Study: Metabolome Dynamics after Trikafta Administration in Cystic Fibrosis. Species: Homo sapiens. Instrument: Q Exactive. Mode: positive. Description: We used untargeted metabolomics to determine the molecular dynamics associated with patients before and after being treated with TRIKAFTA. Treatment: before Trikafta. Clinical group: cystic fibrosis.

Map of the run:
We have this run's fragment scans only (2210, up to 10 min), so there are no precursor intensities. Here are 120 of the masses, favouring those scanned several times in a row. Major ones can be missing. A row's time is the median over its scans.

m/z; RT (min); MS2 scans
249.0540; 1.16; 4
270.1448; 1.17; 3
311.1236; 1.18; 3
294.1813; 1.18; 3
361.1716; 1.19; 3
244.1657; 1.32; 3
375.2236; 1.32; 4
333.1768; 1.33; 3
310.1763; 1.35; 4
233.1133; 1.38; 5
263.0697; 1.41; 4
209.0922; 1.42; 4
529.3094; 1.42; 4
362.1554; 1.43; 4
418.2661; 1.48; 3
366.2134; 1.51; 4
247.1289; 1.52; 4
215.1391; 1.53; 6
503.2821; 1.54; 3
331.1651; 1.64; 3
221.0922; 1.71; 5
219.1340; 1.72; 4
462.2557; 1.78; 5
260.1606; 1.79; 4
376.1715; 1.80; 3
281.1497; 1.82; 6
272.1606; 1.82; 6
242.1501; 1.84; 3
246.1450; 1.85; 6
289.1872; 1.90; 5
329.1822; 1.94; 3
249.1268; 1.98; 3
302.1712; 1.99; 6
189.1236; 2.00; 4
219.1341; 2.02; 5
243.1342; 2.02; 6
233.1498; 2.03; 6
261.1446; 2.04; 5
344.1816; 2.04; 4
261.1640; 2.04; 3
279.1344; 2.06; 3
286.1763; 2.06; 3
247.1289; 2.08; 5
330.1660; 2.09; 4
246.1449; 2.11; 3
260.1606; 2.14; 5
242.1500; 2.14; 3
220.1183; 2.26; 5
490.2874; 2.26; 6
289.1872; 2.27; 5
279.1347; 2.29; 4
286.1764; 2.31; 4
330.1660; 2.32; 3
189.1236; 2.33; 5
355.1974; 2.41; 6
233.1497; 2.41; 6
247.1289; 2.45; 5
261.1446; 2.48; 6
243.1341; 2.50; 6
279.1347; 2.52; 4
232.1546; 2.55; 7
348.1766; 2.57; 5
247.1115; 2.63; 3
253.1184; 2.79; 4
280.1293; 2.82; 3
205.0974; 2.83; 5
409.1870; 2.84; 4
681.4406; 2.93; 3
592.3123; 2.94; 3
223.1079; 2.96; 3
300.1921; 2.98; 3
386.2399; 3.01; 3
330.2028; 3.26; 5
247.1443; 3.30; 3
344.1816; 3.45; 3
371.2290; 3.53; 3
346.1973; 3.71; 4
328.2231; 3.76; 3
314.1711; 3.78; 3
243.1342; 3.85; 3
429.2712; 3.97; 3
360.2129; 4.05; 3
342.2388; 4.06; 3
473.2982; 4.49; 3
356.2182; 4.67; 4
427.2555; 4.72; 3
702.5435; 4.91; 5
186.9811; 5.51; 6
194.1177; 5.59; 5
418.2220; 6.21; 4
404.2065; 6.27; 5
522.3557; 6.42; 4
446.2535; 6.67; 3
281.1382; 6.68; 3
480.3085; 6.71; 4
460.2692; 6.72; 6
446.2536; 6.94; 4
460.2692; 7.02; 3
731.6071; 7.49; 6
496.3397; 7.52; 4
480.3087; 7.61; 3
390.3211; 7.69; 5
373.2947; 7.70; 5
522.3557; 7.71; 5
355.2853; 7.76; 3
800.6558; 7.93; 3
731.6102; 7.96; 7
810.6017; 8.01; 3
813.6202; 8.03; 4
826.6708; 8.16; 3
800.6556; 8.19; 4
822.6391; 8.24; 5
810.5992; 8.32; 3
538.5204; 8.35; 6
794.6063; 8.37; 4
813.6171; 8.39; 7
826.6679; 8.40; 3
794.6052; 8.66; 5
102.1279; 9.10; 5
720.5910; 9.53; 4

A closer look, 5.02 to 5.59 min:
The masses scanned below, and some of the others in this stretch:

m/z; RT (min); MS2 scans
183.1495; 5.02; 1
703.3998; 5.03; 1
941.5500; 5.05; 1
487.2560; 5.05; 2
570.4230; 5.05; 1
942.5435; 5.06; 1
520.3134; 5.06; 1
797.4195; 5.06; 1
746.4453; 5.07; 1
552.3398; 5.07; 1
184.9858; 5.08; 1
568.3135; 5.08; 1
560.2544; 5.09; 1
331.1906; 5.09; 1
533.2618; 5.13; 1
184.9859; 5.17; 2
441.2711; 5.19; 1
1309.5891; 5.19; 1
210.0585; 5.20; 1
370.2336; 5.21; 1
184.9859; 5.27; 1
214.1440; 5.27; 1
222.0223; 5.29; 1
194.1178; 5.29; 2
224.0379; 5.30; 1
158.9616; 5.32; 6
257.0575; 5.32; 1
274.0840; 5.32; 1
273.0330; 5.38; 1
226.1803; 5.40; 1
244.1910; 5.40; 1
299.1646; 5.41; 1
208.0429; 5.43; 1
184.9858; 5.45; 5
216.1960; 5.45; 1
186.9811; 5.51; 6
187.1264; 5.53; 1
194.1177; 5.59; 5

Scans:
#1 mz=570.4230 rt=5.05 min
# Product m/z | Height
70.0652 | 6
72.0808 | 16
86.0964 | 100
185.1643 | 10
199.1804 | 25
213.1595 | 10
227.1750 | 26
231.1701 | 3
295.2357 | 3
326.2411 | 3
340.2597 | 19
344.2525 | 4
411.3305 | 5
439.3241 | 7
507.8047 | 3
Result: C29H56N5O6+; most likely C29H55N5O6 as [M+H]+. No structure assigned. Estimated probability 0.99. Likely class: Carboxylic acids and derivatives.
Annotated peaks:
- m/z 70.0652 C4H8N+
- m/z 72.0808 C4H10N+
- m/z 86.0964 C5H12N+
- m/z 185.1643 C10H21N2O+
- m/z 199.1804 C11H23N2O+
- m/z 213.1595 C11H21N2O2+
- m/z 227.1750 C12H23N2O2+
- m/z 340.2597 C18H34N3O3+

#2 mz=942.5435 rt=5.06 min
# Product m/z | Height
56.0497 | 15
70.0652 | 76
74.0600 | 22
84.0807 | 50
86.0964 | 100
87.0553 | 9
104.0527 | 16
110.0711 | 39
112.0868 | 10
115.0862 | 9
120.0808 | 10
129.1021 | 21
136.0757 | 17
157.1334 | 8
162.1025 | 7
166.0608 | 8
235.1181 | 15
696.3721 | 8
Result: By mass alone: 162.1025 C9H12N3+, 157.1334 C8H17N2O+, 136.0757 C8H10NO+, 120.0808 C8H10N+, 115.0862 C5H11N2O+, 112.0868 C5H10N3+, 110.0711 C5H8N3+, 87.0553 C3H7N2O+, 86.0964 C5H12N+, 84.0807 C5H10N+, 74.0600 C3H8NO+, 70.0652 C4H8N+, 56.0497 C3H6N+.

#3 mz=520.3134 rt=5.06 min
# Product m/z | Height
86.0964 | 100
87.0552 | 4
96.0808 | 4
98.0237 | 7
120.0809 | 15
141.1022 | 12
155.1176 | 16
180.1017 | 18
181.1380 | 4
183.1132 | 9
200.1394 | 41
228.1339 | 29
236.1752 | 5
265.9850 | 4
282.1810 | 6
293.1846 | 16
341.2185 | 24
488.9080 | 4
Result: C26H42N5O6+; most likely C26H41N5O6 as [M+H]+. No structure assigned. Estimated probability 0.99. Likely class: Polypeptides.
Annotated peaks:
- m/z 86.0964 C5H12N+
- m/z 98.0237 C4H4NO2+
- m/z 120.0809 C8H10N+
- m/z 141.1022 C7H13N2O+
- m/z 155.1176 C8H15N2O+
- m/z 180.1017 C10H14NO2+
- m/z 183.1132 C9H15N2O2+
- m/z 200.1394 C9H18N3O2+
- m/z 228.1339 C10H18N3O3+
- m/z 236.1752 C13H22N3O+
- m/z 282.1810 C14H24N3O3+
- m/z 341.2185 C16H29N4O4+
Candidates for C26H41N5O6 [M+H]+, with the chance of each:
- COC(=O)C(Cc1ccccc1)NC(=O)C(CC(C)C)NC(=O)C(CC(C)C)NC(=O)C(N)CC(N)=O (in silico) (0.12)
- not listed (0.88)

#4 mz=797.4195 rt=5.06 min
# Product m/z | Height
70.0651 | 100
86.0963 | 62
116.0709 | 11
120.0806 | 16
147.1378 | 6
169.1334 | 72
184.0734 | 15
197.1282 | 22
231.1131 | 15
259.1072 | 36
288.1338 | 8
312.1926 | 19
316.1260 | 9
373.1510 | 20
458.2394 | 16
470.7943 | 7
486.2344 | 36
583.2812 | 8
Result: C39H57N8O10+; most likely C39H56N8O10 as [M+H]+. No structure assigned. Estimated probability 0.95. Likely class: Polypeptides.
Annotated peaks:
- m/z 70.0651 C4H8N+
- m/z 86.0963 C5H12N+
- m/z 116.0709 C5H10NO2+
- m/z 120.0806 C8H10N+
- m/z 147.1378 C8H19O2+
- m/z 169.1334 C9H17N2O+
- m/z 197.1282 C10H17N2O2+
- m/z 231.1131 C13H15N2O2+
- m/z 259.1072 C14H15N2O3+
- m/z 288.1338 C15H18N3O3+
- m/z 316.1260 C11H18N5O6+
- m/z 583.2812 C24H39N8O9+

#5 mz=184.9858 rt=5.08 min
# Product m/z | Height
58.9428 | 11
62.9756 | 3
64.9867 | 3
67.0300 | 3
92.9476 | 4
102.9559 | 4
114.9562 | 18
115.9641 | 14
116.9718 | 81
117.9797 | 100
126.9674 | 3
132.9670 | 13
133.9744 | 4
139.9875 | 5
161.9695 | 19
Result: Reads as inorganic or metal-containing ion. Estimated probability 0.80.

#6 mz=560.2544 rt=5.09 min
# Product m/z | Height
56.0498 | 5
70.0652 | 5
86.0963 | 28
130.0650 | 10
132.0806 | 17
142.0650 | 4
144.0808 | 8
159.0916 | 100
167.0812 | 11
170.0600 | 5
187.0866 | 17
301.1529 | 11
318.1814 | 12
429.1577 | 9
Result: C27H38N5O6S+; most likely C27H37N5O6S as [M+H]+. No structure assigned. Estimated probability 0.96. Likely class: Polypeptides.
Annotated peaks:
- m/z 56.0498 C3H6N+
- m/z 70.0652 C4H8N+
- m/z 86.0963 C5H12N+
- m/z 130.0650 C9H8N+
- m/z 132.0806 C9H10N+
- m/z 144.0808 C10H10N+
- m/z 159.0916 C10H11N2+
- m/z 167.0812 C8H11N2O2+
- m/z 187.0866 C11H11N2O+
- m/z 301.1529 C9H25N4O5S+
- m/z 318.1814 C17H24N3O3+
- m/z 429.1577 C21H25N4O4S+
Candidates for C27H37N5O6S [M+H]+, with the chance of each:
- CCC(C)C(NC(=O)C(Cc1c[nH]c2ccccc12)NC(=O)C(CCSC)NC(=O)C1CCC(=O)N1)C(=O)O (in silico) (0.18)
- not listed (0.82)

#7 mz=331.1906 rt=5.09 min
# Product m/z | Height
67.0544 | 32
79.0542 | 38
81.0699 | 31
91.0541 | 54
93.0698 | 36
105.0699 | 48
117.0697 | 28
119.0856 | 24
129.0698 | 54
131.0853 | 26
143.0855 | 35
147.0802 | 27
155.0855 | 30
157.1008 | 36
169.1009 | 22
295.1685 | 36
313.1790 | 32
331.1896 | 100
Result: Composition C20H27O4+; not identified further. Estimated probability 1.00.
Annotated peaks:
- m/z 67.0544 C5H7+
- m/z 79.0542 C6H7+
- m/z 81.0699 C6H9+
- m/z 91.0541 C7H7+
- m/z 93.0698 C7H9+
- m/z 105.0699 C8H9+
- m/z 117.0697 C9H9+
- m/z 119.0856 C9H11+
- m/z 129.0698 C10H9+
- m/z 131.0853 C10H11+
- m/z 143.0855 C11H11+
- m/z 147.0802 C10H11O+
- m/z 155.0855 C12H11+
- m/z 157.1008 C12H13+
- m/z 169.1009 C13H13+
- m/z 295.1685 C20H23O2+
- m/z 313.1790 C20H25O3+
- m/z 331.1896 C20H27O4+ precursor

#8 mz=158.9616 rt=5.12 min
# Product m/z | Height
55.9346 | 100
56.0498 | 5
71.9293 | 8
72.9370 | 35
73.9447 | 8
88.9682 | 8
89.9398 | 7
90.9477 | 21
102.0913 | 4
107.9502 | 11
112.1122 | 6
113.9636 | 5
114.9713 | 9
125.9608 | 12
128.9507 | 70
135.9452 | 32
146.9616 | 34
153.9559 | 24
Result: Reads as salt cluster ion. Estimated probability 0.80.

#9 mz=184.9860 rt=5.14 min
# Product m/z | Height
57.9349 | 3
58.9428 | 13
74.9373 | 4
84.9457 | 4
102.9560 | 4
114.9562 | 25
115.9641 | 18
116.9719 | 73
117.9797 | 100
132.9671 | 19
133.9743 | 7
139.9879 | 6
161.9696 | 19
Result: Reads as inorganic or metal-containing ion. Estimated probability 0.80.

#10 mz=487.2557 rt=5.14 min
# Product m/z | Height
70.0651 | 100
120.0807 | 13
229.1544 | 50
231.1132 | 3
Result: Composition C25H35N4O6+; not identified further. Estimated probability 0.99.
Annotated peaks:
- m/z 70.0651 C4H8N+
- m/z 120.0807 C8H10N+
- m/z 229.1544 C11H21N2O3+

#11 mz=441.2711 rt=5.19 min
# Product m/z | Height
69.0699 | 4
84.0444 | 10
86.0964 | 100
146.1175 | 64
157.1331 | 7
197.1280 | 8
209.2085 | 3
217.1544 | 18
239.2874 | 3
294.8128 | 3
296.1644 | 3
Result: C21H37N4O6+; most likely C21H36N4O6 as [M+H]+. No structure assigned. Estimated probability 0.94. Likely class: Polypeptides.
Annotated peaks:
- m/z 84.0444 C4H6NO+
- m/z 86.0964 C5H12N+
- m/z 146.1175 C7H16NO2+
- m/z 157.1331 C8H17N2O+
- m/z 197.1280 C10H17N2O2+
- m/z 217.1544 C10H21N2O3+
Candidates for C21H36N4O6 [M+H]+, with the chance of each:
- CCC(C)C(NC(=O)C1CCC(=O)N1)C(=O)NC(C)C(=O)NC(CC(C)C)C(=O)OC (in silico) (0.13)
- CCC(C)C(NC(=O)C1CCC(=O)N1)C(=O)NC(C)C(=O)NC(C(=O)OC)C(C)CC (in silico) (0.05)
- not listed (0.82)

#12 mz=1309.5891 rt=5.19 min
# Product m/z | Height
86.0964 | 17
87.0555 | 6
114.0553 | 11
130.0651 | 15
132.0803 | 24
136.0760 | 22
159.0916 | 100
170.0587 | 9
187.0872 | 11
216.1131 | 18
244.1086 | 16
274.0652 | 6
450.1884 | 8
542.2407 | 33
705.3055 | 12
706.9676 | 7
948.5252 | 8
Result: By mass alone: 159.0916 C10H11N2+, 136.0760 C8H10NO+, 132.0803 C9H10N+, 130.0651 C9H8N+, 114.0553 C5H8NO2+, 87.0555 C3H7N2O+, 86.0964 C5H12N+.

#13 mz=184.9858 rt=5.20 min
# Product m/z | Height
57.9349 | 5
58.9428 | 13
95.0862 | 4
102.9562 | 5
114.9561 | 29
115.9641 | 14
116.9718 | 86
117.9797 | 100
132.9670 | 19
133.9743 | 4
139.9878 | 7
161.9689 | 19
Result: Reads as inorganic or metal-containing ion. Estimated probability 0.80.

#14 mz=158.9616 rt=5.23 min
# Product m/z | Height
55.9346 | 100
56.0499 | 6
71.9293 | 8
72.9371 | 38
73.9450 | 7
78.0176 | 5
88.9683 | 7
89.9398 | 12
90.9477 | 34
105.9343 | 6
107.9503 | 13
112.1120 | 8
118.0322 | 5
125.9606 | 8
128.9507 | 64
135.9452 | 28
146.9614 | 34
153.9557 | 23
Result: Reads as salt cluster ion. Estimated probability 0.80.

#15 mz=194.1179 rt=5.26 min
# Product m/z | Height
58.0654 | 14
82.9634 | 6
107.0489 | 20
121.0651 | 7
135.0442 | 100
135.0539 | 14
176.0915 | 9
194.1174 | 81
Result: Tentatively (4-carboxyphenyl)methyl-trimethylazanium, C[N+](C)(C)Cc1ccc(C(=O)O)cc1 (C11H16NO2, [M]+). Estimated probability 0.56.
Annotated peaks:
- m/z 58.0654 C3H8N+
- m/z 107.0489 C7H7O+
- m/z 121.0651 C8H9O+
- m/z 135.0442 C8H7O2+
- m/z 194.1174 C11H16NO2+ precursor
Candidates for C11H16NO2 [M]+, with the chance of each:
- (4-carboxyphenyl)methyl-trimethylazanium, C[N+](C)(C)Cc1ccc(C(=O)O)cc1 (0.56)
- (3-carboxyphenyl)methyl-trimethylazanium, C[N+](C)(C)Cc1cccc(C(=O)O)c1 (0.06)
- not listed (0.38)

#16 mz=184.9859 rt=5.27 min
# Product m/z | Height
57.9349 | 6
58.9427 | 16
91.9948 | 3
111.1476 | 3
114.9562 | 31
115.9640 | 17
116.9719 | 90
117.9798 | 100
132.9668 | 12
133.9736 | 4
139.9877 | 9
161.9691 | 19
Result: Reads as inorganic or metal-containing ion. Estimated probability 0.80.

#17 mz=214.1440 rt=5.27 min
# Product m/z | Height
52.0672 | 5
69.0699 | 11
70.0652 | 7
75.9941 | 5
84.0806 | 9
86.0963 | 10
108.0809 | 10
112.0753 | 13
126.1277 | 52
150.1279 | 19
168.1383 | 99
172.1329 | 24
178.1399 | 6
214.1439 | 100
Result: C11H20NO3+; most likely C11H19NO3 as [M+H]+. No structure assigned. Estimated probability 0.96. Likely class: Carboxylic acids and derivatives.
Annotated peaks:
- m/z 69.0699 C5H9+
- m/z 70.0652 C4H8N+
- m/z 84.0806 C5H10N+
- m/z 86.0963 C5H12N+
- m/z 108.0809 C7H10N+
- m/z 112.0753 C6H10NO+
- m/z 126.1277 C8H16N+
- m/z 150.1279 C10H16N+
- m/z 168.1383 C10H18NO+
- m/z 172.1329 C9H18NO2+
- m/z 214.1439 C11H20NO3+ precursor
Candidates for C11H19NO3 [M+H]+, with the chance of each:
- 4-methyl-2-[[(Z)-4-oxopent-2-en-2-yl]amino]pentanoic acid, CC(=O)C=C(C)NC(CC(C)C)C(=O)O (0.30)
- CCC(C)C(NC(C)=CC(C)=O)C(=O)O (in silico) (0.03)
- not listed (0.67)

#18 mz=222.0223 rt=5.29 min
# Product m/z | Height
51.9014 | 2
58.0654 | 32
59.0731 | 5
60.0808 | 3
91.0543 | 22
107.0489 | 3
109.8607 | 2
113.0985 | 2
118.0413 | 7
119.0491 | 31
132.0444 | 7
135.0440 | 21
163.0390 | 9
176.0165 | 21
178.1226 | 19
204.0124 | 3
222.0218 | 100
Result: C10H8NO3S+; most likely C10H7NO3S as [M+H]+. No structure assigned. Estimated probability 0.73.
Annotated peaks:
- m/z 91.0543 C7H7+
- m/z 107.0489 C7H7O+
- m/z 118.0413 C8H6O+•
- m/z 119.0491 C8H7O+
- m/z 132.0444 C8H6NO+
- m/z 135.0440 C8H7O2+
- m/z 163.0390 C9H7O3+
- m/z 176.0165 C9H6NOS+
- m/z 222.0218 C10H8NO3S+ precursor
Candidates for C10H7NO3S [M+H]+, with the chance of each:
- 4-(4-hydroxyphenyl)-1,3-thiazole-2-carboxylic acid, O=C(O)c1nc(-c2ccc(O)cc2)cs1 (0.07)
- Aeruginoic acid, O=C(O)c1csc(-c2ccccc2O)n1 (0.05)
- not listed (0.88)

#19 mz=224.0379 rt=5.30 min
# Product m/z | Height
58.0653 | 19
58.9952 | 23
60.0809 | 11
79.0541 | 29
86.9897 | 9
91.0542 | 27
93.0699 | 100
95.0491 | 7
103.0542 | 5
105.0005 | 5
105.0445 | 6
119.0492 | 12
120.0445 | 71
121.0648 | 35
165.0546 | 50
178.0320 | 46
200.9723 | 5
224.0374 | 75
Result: Tentatively Dihydroaeruginoic acid, O=C(O)C1CSC(c2ccccc2O)=N1 (C10H9NO3S, [M+H]+). Estimated probability 0.54.
Annotated peaks:
- m/z 58.9952 C2H3S+
- m/z 79.0541 C6H7+
- m/z 86.9897 C3H3OS+
- m/z 91.0542 C7H7+
- m/z 93.0699 C7H9+
- m/z 95.0491 C6H7O+
- m/z 103.0542 C8H7+
- m/z 105.0005 C3H5O2S+
- m/z 119.0492 C8H7O+
- m/z 120.0445 C7H6NO+
- m/z 121.0648 C8H9O+
- m/z 165.0546 C9H9O3+
- m/z 178.0320 C9H8NOS+
- m/z 224.0374 C10H10NO3S+ precursor
Candidates for C10H9NO3S [M+H]+, with the chance of each:
- Dihydroaeruginoic acid, O=C(O)C1CSC(c2ccccc2O)=N1 (0.54)
- O=C(O)C1CN=C(c2ccc(O)cc2)S1 (0.05)
- not listed (0.41)

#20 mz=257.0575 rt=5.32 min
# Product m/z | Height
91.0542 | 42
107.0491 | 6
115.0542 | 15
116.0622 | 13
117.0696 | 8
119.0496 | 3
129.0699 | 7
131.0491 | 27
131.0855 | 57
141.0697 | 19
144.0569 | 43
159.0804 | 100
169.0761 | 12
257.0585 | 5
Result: Best ion formula, uncertain: C11H14O5P+. Estimated probability 0.61.
Annotated peaks:
- m/z 91.0542 C7H7+
- m/z 107.0491 C7H7O+
- m/z 115.0542 C9H7+
- m/z 116.0622 C9H8+•
- m/z 117.0696 C9H9+
- m/z 129.0699 C10H9+
- m/z 131.0491 C9H7O+
- m/z 131.0855 C10H11+
- m/z 141.0697 C11H9+
- m/z 144.0569 C10H8O+•
- m/z 159.0804 C11H11O+
- m/z 257.0585 C11H14O5P+ precursor

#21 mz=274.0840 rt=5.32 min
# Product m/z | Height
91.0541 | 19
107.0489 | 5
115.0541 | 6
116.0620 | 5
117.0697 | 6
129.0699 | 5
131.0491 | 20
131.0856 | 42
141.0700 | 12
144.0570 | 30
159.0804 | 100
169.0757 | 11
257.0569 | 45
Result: Best ion formula, uncertain: C11H17NO5P+. Estimated probability 0.63.
Annotated peaks:
- m/z 91.0541 C7H7+
- m/z 107.0489 C7H7O+
- m/z 115.0541 C9H7+
- m/z 117.0697 C9H9+
- m/z 129.0699 C10H9+
- m/z 131.0491 C9H7O+
- m/z 131.0856 C10H11+
- m/z 141.0700 C11H9+
- m/z 257.0569 C11H14O5P+

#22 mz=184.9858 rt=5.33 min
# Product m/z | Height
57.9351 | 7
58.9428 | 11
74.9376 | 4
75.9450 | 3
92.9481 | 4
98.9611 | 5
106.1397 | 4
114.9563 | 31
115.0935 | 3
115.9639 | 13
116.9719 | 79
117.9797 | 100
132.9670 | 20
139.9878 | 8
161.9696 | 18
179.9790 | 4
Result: Reads as inorganic or metal-containing ion. Estimated probability 0.80.

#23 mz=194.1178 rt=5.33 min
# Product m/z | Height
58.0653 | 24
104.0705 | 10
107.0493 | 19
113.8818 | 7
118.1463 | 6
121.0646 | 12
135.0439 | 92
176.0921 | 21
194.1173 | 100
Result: Tentatively (4-carboxyphenyl)methyl-trimethylazanium, C[N+](C)(C)Cc1ccc(C(=O)O)cc1 (C11H16NO2, [M]+). Estimated probability 0.55.
Annotated peaks:
- m/z 58.0653 C3H8N+
- m/z 104.0705 C4H10NO2+
- m/z 107.0493 C7H7O+
- m/z 121.0646 C8H9O+
- m/z 135.0439 C8H7O2+
- m/z 194.1173 C11H16NO2+ precursor
Candidates for C11H16NO2 [M]+, with the chance of each:
- (4-carboxyphenyl)methyl-trimethylazanium, C[N+](C)(C)Cc1ccc(C(=O)O)cc1 (0.55)
- (3-carboxyphenyl)methyl-trimethylazanium, C[N+](C)(C)Cc1cccc(C(=O)O)c1 (0.06)
- not listed (0.39)

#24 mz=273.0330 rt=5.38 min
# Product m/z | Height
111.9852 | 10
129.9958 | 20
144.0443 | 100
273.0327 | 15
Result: Likely Indolokine A5, O=C(O)c1csc(C(=O)c2c[nH]c3ccccc23)n1 (C13H8N2O3S, [M+H]+). Estimated probability 0.74. Likely class: Indoles and derivatives.
Annotated peaks:
- m/z 111.9852 C4H2NOS+
- m/z 129.9958 C4H4NO2S+ (piece *c1nc(C(=O)O)cs1)
- m/z 144.0443 C9H6NO+ (piece *C(=O)c1c[nH]c2ccccc12)
- m/z 273.0327 C13H9N2O3S+ precursor
Candidates for C13H8N2O3S [M+H]+, with the chance of each:
- Indolokine A5, O=C(O)c1csc(C(=O)c2c[nH]c3ccccc23)n1 (0.74)
- 1H-indole-3-carbonyl 1,3-thiazole-4-carboxylate, O=C(OC(=O)c1c[nH]c2ccccc12)c1cscn1 (0.03)
- not listed (0.23)

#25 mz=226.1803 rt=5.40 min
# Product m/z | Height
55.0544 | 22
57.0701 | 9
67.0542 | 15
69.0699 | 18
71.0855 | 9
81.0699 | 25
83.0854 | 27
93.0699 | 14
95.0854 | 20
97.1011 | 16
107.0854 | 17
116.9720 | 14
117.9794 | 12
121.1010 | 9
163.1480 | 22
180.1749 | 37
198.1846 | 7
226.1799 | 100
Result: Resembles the [M+H-H2O]+ spectrum of FA 13:1;O2 (m/z 227.1642); the precursor differs by +HN -O. That gives C13H24NO2+. Probably O replaced by NH (such as acid to amide); the site is not known. The formula is firmer than the structure.
Annotated peaks:
- m/z 55.0544 C4H7+
- m/z 57.0701 C4H9+
- m/z 67.0542 C5H7+
- m/z 69.0699 C5H9+
- m/z 71.0855 C5H11+
- m/z 81.0699 C6H9+
- m/z 83.0854 C6H11+
- m/z 93.0699 C7H9+
- m/z 95.0854 C7H11+
- m/z 97.1011 C7H13+
- m/z 107.0854 C8H11+
- m/z 121.1010 C9H13+
- m/z 163.1480 C12H19+
- m/z 180.1749 C12H22N+
- m/z 226.1799 C13H24NO2+ precursor

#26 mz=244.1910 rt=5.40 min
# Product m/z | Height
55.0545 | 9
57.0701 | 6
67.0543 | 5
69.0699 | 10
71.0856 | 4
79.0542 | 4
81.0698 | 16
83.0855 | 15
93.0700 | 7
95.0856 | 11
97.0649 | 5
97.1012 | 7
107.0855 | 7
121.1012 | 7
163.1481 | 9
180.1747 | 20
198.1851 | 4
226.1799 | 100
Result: C13H26NO3+; most likely C13H25NO3 as [M+H]+. No structure assigned. Estimated probability 0.97. Likely class: Fatty Acyls.
Annotated peaks:
- m/z 55.0545 C4H7+
- m/z 57.0701 C4H9+
- m/z 67.0543 C5H7+
- m/z 69.0699 C5H9+
- m/z 79.0542 C6H7+
- m/z 81.0698 C6H9+
- m/z 83.0855 C6H11+
- m/z 93.0700 C7H9+
- m/z 95.0856 C7H11+
- m/z 97.0649 C6H9O+
- m/z 97.1012 C7H13+
- m/z 107.0855 C8H11+
- m/z 121.1012 C9H13+
- m/z 163.1481 C12H19+
- m/z 180.1747 C12H22N+
- m/z 198.1851 C12H24NO+
- m/z 226.1799 C13H24NO2+
Candidates for C13H25NO3 [M+H]+, with the chance of each:
- 13-amino-13-oxotridecanoic acid, NC(=O)CCCCCCCCCCCC(=O)O (in silico) (0.21)
- not listed (0.79)

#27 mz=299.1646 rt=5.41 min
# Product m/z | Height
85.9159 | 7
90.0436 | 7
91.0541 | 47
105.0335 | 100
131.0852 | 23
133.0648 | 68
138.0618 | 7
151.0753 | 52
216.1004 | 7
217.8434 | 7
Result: Composition C19H23O3+; not identified further. Estimated probability 0.99.
Annotated peaks:
- m/z 91.0541 C7H7+
- m/z 105.0335 C7H5O+
- m/z 131.0852 C10H11+
- m/z 133.0648 C9H9O+
- m/z 151.0753 C9H11O2+

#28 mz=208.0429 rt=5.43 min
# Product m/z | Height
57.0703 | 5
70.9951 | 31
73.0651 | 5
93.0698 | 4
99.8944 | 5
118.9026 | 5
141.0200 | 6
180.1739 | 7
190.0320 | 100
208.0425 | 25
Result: C10H10NO2S+; most likely C10H9NO2S as [M+H]+. No structure assigned. Estimated probability 0.88.
Annotated peaks:
- m/z 70.9951 C3H3S+
- m/z 93.0698 C7H9+
- m/z 190.0320 C10H8NOS+
- m/z 208.0425 C10H10NO2S+ precursor
Candidates for C10H9NO2S [M+H]+, with the chance of each:
- Aeruginol, OCc1csc(-c2ccccc2O)n1 (0.07)
- 4-[4-(hydroxymethyl)-1,3-thiazol-2-yl]phenol, OCc1csc(-c2ccc(O)cc2)n1 (0.03)
- not listed (0.90)

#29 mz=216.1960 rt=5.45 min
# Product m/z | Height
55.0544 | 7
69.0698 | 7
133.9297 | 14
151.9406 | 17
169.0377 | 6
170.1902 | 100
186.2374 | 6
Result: C12H26NO2+; most likely C12H25NO2 as [M+H]+. No structure assigned. Estimated probability 0.95. Likely class: Carboxylic acids and derivatives.
Annotated peaks:
- m/z 55.0544 C4H7+
- m/z 69.0698 C5H9+
- m/z 170.1902 C11H24N+
Candidates for C12H25NO2 [M+H]+, with the chance of each:
- 2-aminododecanoic acid, CCCCCCCCCCC(N)C(=O)O (0.46)
- CC(C)CCCCCCCC(N)C(=O)O (in silico) (0.08)
- not listed (0.46)

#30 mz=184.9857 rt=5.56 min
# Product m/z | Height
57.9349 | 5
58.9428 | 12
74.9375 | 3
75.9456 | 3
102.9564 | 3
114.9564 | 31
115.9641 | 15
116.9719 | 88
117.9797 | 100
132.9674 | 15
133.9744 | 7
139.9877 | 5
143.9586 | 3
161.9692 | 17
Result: Reads as inorganic or metal-containing ion. Estimated probability 0.80.

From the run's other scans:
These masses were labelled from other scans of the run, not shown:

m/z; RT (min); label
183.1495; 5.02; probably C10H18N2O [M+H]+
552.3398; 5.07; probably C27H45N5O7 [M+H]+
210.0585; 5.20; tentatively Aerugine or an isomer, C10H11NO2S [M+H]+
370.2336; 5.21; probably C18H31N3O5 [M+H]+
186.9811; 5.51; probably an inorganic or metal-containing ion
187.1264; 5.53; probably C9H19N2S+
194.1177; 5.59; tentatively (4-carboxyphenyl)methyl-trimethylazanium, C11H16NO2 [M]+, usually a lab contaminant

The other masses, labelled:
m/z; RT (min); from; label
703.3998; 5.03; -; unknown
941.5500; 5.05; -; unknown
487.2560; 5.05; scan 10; C25H35N4O6+
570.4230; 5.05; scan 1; probably C29H55N5O6 [M+H]+
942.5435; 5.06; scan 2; unknown
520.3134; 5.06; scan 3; probably C26H41N5O6 [M+H]+
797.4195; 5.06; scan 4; probably C39H56N8O10 [M+H]+
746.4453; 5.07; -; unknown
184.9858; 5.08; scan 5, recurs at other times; probably an inorganic or metal-containing ion (perhaps background, or a peak's tail)
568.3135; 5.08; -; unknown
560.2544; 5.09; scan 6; probably C27H37N5O6S [M+H]+
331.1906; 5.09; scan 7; C20H27O4+
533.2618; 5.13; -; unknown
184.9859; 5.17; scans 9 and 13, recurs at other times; probably an inorganic or metal-containing ion (perhaps background, or a peak's tail)
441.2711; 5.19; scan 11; probably C21H36N4O6 [M+H]+
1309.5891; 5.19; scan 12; unknown
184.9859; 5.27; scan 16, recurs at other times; probably an inorganic or metal-containing ion (perhaps background, or a peak's tail)
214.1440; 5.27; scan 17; probably C11H19NO3 [M+H]+
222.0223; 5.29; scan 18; probably C10H7NO3S [M+H]+
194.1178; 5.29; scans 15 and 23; tentatively (4-carboxyphenyl)methyl-trimethylazanium, C11H16NO2 [M]+, usually a lab contaminant
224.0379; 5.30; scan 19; tentatively Dihydroaeruginoic acid, C10H9NO3S [M+H]+
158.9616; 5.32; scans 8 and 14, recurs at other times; probably a salt cluster ion (perhaps background, or a peak's tail)
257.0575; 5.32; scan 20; tentatively C11H14O5P+
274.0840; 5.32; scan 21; tentatively C11H17NO5P+
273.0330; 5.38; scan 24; likely Indolokine A5, C13H8N2O3S [M+H]+
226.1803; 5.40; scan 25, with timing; probably [M+H-H2O]+ of the molecule that gives 244.1910 (C13H25NO3)
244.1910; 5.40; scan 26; probably C13H25NO3 [M+H]+
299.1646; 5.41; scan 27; C19H23O3+
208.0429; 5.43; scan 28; probably C10H9NO2S [M+H]+
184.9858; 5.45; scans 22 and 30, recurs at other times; probably an inorganic or metal-containing ion (perhaps background, or a peak's tail)
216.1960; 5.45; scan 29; probably C12H25NO2 [M+H]+

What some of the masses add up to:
- At 5.40 min, 2 masses probably come from one molecule, C13H25NO3: 244.1910 [M+H]+ and 226.1803 [M+H-H2O]+.